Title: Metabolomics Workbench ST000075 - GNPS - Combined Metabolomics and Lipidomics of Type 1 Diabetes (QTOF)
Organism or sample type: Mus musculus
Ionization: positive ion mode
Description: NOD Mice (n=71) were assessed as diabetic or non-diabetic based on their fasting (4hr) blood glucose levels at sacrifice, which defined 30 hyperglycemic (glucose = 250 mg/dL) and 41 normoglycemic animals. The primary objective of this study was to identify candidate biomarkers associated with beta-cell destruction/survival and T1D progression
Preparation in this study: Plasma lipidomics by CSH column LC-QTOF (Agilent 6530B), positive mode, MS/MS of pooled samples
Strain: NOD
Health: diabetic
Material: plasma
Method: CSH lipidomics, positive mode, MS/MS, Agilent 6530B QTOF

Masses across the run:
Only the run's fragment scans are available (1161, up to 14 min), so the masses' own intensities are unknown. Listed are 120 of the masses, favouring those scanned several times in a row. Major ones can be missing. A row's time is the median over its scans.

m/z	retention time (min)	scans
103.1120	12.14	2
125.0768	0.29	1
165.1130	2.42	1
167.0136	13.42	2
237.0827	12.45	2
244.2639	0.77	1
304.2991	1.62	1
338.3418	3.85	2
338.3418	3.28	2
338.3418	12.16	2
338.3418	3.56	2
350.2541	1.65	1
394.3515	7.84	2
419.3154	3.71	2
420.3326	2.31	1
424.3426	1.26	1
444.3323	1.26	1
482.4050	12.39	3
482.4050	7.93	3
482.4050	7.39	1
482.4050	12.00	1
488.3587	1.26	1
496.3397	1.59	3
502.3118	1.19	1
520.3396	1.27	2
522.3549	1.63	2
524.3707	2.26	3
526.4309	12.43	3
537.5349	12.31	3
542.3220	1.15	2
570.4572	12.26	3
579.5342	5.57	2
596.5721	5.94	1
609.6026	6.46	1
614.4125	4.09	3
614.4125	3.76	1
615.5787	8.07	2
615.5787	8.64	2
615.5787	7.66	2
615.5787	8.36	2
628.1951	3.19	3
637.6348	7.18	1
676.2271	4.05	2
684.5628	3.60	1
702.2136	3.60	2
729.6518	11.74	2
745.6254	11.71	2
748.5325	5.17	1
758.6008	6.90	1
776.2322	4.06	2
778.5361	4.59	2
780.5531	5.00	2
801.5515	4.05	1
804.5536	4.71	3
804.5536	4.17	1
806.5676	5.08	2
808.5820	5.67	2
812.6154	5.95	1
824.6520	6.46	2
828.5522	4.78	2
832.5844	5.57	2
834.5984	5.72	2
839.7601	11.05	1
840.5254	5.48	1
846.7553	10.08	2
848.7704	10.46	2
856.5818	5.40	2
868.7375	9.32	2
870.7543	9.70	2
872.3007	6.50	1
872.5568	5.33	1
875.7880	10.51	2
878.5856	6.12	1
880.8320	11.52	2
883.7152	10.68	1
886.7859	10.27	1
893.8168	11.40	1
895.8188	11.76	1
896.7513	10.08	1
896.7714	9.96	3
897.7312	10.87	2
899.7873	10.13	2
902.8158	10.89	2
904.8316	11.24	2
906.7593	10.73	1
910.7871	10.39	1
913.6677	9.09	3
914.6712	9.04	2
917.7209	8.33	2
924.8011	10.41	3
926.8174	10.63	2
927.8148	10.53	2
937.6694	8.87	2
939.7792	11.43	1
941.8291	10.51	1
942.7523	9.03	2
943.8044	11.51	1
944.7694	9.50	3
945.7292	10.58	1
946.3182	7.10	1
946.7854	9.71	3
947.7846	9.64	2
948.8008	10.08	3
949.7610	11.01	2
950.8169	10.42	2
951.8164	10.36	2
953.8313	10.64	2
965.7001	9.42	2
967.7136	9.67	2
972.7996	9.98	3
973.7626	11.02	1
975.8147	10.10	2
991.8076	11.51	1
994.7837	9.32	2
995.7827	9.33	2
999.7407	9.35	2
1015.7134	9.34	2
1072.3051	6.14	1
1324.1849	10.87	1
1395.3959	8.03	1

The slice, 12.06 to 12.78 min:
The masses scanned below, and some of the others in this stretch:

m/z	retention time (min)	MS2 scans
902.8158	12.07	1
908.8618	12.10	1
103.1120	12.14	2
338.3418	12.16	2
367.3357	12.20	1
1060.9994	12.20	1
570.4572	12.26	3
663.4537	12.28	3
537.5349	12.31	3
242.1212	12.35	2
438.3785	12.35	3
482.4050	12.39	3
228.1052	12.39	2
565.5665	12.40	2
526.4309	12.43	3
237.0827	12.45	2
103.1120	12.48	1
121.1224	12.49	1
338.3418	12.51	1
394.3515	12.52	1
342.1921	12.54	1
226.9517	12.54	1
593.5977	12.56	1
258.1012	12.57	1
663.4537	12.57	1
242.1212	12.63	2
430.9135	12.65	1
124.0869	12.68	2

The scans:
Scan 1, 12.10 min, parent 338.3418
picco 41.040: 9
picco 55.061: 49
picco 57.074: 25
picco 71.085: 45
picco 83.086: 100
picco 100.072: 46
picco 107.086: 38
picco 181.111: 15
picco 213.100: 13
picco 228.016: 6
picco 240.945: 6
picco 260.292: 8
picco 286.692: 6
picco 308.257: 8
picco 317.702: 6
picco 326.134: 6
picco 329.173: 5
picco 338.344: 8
Tentative composition C22H44NO+.
Fragment ions:
71.085: C5H11+
83.086: C6H11+
107.086: C8H11+
338.344: precursor

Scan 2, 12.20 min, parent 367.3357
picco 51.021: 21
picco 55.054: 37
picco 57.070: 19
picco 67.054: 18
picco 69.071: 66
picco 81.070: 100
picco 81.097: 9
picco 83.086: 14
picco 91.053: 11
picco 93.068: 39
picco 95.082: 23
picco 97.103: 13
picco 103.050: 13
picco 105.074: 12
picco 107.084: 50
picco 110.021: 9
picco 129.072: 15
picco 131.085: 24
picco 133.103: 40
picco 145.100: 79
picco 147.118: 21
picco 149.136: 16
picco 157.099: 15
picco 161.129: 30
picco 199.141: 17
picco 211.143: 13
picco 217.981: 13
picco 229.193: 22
Ion formula C27H43+; adduct and structure open.

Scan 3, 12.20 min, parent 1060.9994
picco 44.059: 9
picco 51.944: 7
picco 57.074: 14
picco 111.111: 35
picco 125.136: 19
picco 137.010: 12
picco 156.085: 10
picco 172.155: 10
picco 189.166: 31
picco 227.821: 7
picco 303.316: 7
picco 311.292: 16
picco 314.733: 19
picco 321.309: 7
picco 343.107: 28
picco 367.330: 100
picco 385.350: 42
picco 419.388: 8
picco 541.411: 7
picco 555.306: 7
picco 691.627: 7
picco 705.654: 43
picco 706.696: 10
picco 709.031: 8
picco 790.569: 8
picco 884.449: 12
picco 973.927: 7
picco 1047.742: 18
Fragments with one fitting formula: 172.155 C7H18N5+. Formula: undetermined. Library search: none.

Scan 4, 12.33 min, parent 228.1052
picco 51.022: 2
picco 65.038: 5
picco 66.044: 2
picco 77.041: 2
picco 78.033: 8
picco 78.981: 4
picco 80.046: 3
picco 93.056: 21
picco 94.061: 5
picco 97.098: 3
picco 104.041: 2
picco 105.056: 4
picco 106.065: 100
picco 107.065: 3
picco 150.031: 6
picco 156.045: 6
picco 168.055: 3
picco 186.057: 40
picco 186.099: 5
C11H18NO2S+; most likely C11H17NO2S as [M+H]+. No structure assigned. A better scan would help confirm this.
Fragment ions:
65.038: C5H5+
78.033: C5H4N+
106.065: C7H8N+
Possible structures for C11H17NO2S [M+H]+ (probability):
N-(2-propan-2-ylsulfonylethyl)aniline, CC(C)S(=O)(=O)CCNc1ccccc1 (0.11)
none of these (0.89)

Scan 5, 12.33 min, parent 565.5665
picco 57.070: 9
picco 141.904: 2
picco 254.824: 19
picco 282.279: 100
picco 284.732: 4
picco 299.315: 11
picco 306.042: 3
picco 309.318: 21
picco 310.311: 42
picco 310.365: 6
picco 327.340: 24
Tentative composition C36H73N2O2+. A better scan would help confirm this.
Fragment ions:
57.070: C4H9+
282.279: C18H36NO+
310.311: C20H40NO+
Possible structures for C36H72N2O2 [M+H]+ (probability):
N-[2-(hexadecanoylamino)ethyl]octadecanamide, CCCCCCCCCCCCCCCCCC(=O)NCCNC(=O)CCCCCCCCCCCCCCC (0.18)
N-[4-(hexadecanoylamino)butyl]hexadecanamide, CCCCCCCCCCCCCCCC(=O)NCCCCNC(=O)CCCCCCCCCCCCCCC (0.15)
none of these (0.67)

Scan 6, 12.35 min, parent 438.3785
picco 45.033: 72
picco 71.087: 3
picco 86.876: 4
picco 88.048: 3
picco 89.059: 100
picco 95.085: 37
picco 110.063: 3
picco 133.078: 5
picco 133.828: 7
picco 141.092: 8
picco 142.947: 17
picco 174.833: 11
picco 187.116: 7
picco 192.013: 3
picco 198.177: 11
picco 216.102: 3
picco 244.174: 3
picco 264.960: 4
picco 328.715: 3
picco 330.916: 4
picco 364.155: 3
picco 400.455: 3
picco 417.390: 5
Fragments with one fitting formula: 89.059 C4H9O2+, 45.033 C2H5O+. Possible markers: 89.059 (polyethylene glycol unit). Formula: undetermined. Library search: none.

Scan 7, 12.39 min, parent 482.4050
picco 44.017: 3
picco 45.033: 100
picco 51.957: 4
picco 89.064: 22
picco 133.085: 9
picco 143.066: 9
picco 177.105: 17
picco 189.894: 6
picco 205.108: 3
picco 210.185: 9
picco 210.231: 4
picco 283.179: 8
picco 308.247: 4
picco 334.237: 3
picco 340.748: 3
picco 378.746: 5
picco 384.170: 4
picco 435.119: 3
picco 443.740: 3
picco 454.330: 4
Tentative composition C25H56NO7+. The call may need more than this one scan.
Fragment ions:
45.033: C2H5O+
210.185: C13H24NO+
Possible structures for C25H52O7 [M+NH4]+ (probability):
CCCCCCCCCCCCCOCCOCCOCCOCCOCCOCCO (0.18)
CCCCCCCCCCCC(C)OCCOCCOCCOCCOCCOCCO (in silico) (0.07)
none of these (0.75)

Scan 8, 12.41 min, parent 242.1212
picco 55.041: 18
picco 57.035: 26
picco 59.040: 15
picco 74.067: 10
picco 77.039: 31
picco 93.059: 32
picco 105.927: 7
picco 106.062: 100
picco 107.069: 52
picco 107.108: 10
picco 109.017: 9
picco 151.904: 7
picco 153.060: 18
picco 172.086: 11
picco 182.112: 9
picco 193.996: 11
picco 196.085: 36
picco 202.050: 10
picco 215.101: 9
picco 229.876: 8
Tentative composition C12H20NO2S+. A better scan would help confirm this. Some main peaks are unassigned, so the spectrum may be mixed.

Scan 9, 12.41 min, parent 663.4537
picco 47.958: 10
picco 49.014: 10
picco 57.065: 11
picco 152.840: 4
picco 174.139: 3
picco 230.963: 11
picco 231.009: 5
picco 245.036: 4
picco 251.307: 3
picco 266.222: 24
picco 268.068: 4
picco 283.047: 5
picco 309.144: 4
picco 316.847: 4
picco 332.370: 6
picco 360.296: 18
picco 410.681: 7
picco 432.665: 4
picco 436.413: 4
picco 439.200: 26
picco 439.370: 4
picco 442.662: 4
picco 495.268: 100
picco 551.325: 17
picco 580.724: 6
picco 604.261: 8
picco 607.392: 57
C42H64O4P+; most likely C42H63O4P as [M+H]+. No structure assigned.

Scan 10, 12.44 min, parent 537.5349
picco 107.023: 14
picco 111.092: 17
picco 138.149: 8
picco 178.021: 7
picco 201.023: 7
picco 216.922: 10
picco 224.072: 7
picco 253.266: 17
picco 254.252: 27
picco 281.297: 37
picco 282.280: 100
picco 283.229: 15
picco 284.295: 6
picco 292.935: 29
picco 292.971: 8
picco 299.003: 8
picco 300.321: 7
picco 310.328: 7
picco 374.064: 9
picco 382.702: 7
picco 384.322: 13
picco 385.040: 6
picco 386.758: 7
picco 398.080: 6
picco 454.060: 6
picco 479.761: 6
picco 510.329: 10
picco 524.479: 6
Tentative composition C34H69N2O2+.

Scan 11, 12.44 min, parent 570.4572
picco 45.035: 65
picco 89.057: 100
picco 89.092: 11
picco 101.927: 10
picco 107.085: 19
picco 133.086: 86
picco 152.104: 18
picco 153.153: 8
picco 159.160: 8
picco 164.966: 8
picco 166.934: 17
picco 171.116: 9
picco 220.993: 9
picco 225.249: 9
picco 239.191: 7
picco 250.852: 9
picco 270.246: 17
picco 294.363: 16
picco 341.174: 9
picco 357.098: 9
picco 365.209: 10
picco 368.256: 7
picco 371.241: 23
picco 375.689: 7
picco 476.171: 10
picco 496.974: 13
Tentative composition C29H64NO9+. Some main peaks are unassigned, so the spectrum may be mixed.

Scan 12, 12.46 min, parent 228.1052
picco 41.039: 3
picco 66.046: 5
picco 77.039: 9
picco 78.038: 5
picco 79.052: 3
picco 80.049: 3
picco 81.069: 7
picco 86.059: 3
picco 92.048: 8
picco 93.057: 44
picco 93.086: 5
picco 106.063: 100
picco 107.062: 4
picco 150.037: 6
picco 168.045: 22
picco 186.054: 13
Tentative composition C11H18NO2S+. A better scan would help confirm this. Some main peaks are unassigned, so the spectrum may be mixed.

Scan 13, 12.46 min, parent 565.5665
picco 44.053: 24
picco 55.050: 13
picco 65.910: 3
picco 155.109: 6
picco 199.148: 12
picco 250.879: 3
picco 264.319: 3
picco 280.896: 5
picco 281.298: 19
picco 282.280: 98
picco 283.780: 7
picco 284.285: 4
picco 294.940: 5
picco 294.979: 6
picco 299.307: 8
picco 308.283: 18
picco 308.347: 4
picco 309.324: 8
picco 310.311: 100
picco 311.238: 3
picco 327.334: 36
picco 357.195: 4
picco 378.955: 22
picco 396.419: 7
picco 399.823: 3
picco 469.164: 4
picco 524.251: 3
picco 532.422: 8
C36H73N2O2+; most likely C36H72N2O2 as [M+H]+. No structure assigned.
Fragment ions:
199.148: C15H19+
282.280: C18H36NO+
299.307: C18H39N2O+
310.311: C20H40NO+
396.419: C26H54NO+
Possible structures for C36H72N2O2 [M+H]+ (probability):
N-[2-(hexadecanoylamino)ethyl]octadecanamide, CCCCCCCCCCCCCCCCCC(=O)NCCNC(=O)CCCCCCCCCCCCCCC (0.38)
N-[4-(hexadecanoylamino)butyl]hexadecanamide, CCCCCCCCCCCCCCCC(=O)NCCCCNC(=O)CCCCCCCCCCCCCCC (0.28)
none of these (0.34)

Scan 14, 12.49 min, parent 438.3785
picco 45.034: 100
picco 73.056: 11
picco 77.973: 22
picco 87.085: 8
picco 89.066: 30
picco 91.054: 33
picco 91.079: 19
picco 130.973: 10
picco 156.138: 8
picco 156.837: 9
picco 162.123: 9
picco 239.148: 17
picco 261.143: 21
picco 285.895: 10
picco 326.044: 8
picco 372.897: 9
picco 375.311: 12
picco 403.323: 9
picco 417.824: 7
Fragments with one fitting formula: 162.123 C6H16N3O2+, 156.138 C9H18NO+, 91.054 C7H7+, 45.034 C2H5O+. Possible markers: 91.054 (benzyl or tropylium). Formula: undetermined. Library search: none.

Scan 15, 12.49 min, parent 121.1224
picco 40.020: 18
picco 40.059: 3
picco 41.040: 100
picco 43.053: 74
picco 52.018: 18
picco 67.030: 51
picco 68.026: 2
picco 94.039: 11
Formula: undetermined. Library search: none.

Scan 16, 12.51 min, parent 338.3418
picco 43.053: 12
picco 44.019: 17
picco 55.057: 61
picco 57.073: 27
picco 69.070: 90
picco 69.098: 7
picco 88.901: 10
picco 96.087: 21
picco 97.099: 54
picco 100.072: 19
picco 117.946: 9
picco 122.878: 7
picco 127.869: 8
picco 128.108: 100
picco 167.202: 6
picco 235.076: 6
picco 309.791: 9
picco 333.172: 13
Ion formula C22H44NO+; adduct and structure open. Some main peaks are unassigned, so the spectrum may be mixed.

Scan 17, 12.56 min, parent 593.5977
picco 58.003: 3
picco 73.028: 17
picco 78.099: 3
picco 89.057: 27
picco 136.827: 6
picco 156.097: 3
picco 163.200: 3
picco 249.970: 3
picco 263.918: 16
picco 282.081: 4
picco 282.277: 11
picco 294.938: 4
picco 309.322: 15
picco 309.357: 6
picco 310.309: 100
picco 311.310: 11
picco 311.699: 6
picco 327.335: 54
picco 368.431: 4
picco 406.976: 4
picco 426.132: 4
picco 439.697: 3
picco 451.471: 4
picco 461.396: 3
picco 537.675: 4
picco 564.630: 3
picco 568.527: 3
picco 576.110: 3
[M+H]+ of C38H76N2O2; a weak lead is CCCCCCCCCCCCCCCCCC(=O)NCCNC(=O)CCCCCCCCCCCCCCCCC or something close to it.

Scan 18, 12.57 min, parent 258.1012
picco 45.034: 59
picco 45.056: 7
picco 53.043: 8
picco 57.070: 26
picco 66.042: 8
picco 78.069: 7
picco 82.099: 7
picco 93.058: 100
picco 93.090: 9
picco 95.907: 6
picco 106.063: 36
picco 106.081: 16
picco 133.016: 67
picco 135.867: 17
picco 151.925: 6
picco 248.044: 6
Fragments with one fitting formula: 57.070 C4H9+, 45.034 C2H5O+. Formula: undetermined. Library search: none.

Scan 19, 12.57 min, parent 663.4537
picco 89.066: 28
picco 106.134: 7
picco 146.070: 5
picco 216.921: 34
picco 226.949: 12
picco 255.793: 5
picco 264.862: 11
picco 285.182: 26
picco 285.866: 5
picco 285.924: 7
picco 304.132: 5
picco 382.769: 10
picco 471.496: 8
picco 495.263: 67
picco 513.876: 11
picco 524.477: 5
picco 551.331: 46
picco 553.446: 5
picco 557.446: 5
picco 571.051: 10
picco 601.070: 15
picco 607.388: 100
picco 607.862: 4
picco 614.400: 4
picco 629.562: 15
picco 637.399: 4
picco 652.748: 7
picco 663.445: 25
[M+H]+ of C42H63O4P; a weak lead is Tris(2,4-di-tert-butylphenyl)phosphate, CC(C)(C)c1ccc(OP(=O)(Oc2ccc(C(C)(C)C)cc2C(C)(C)C)Oc2ccc(C(C)(C)C)cc2C(C)(C)C)c(C(C)(C)C)c1 or something close to it. Likely class: Organic phosphoric acids and derivatives.
Fragment ions:
495.263: C30H40O4P+
551.331: C34H48O4P+
607.388: C38H56O4P+ (loss of C4H8)
Possible structures for C42H63O4P [M+H]+ (probability):
Tris(2,4-di-tert-butylphenyl)phosphate, CC(C)(C)c1ccc(OP(=O)(Oc2ccc(C(C)(C)C)cc2C(C)(C)C)Oc2ccc(C(C)(C)C)cc2C(C)(C)C)c(C(C)(C)C)c1 (0.43)
none of these (0.57)

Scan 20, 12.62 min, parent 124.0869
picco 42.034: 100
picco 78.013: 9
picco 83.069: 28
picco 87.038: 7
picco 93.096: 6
C6H10N3+; most likely C6H9N3 as [M+H]+. No structure assigned.
Fragment ions:
42.034: C2H4N+ (loss of C4H6N2)
Possible structures for C6H9N3 [M+H]+ (probability):
3,3'-Iminobispropanenitrile, N#CCCNCCC#N (0.36)
benzene-1,3,5-triamine, Nc1cc(N)cc(N)c1 (0.05)
Ampyzine, CN(C)c1cnccn1 (0.04)
2-amino-4,6-dimethylpyrimidine, Cc1cc(C)nc(N)n1 (0.03)
none of these (0.52)

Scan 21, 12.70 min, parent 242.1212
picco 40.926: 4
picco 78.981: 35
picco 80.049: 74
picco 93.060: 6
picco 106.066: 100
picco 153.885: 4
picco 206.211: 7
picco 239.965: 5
Fragments with one fitting formula: 106.066 C7H8N+, 80.049 C5H6N+. Formula: undetermined. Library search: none.

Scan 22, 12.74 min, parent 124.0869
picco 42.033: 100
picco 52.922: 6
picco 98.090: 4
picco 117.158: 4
C6H10N3+; most likely C6H9N3 as [M+H]+. No structure assigned.
Fragment ions:
42.033: C2H4N+ (loss of C4H6N2)
Possible structures for C6H9N3 [M+H]+ (probability):
benzene-1,3,5-triamine, Nc1cc(N)cc(N)c1 (0.34)
3,3'-Iminobispropanenitrile, N#CCCNCCC#N (0.10)
benzene-1,2,4-triamine, Nc1ccc(N)c(N)c1 (0.08)
2-amino-4,6-dimethylpyrimidine, Cc1cc(C)nc(N)n1 (0.05)
none of these (0.43)

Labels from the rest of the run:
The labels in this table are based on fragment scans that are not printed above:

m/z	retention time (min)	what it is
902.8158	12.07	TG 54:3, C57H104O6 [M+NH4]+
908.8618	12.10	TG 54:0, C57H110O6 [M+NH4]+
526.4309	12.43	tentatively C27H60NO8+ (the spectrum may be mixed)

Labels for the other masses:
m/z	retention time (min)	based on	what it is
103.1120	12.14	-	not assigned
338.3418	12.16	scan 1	tentatively C22H44NO+
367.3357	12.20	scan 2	probably C27H43+
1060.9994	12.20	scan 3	not assigned
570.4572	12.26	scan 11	tentatively C29H64NO9+ (the spectrum may be mixed)
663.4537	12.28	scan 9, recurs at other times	probably C42H63O4P [M+H]+ (perhaps background, or a peak's tail)
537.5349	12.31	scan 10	tentatively C34H69N2O2+
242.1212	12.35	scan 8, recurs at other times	tentatively C12H20NO2S+ (the spectrum may be mixed) (perhaps background, or a peak's tail)
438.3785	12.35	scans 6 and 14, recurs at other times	not assigned (perhaps background, or a peak's tail)
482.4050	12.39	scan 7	tentatively C25H56NO7+
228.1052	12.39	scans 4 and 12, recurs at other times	probably C11H17NO2S [M+H]+ (perhaps background, or a peak's tail)
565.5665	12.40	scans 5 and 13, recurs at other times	probably C36H72N2O2 [M+H]+ (perhaps background, or a peak's tail)
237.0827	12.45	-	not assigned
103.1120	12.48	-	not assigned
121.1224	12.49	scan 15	not assigned
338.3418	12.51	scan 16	probably C22H44NO+ (the spectrum may be mixed)
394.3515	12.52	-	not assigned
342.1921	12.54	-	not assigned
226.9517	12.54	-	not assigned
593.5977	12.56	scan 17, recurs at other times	tentatively CCCCCCCCCCCCCCCCCC(=O)NCCNC(=O)CCCCCCCCCCCCCCCCC or an isomer, C38H76N2O2 [M+H]+, usually a lab contaminant (perhaps background, or a peak's tail)
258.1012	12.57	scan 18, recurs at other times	not assigned (perhaps background, or a peak's tail)
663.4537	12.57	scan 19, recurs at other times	tentatively Tris(2,4-di-tert-butylphenyl)phosphate or an isomer, C42H63O4P [M+H]+, usually a lab contaminant (perhaps background, or a peak's tail)
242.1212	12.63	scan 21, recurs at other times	not assigned (perhaps background, or a peak's tail)
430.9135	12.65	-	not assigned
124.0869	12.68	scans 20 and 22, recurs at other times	probably C6H9N3 [M+H]+ (perhaps background, or a peak's tail)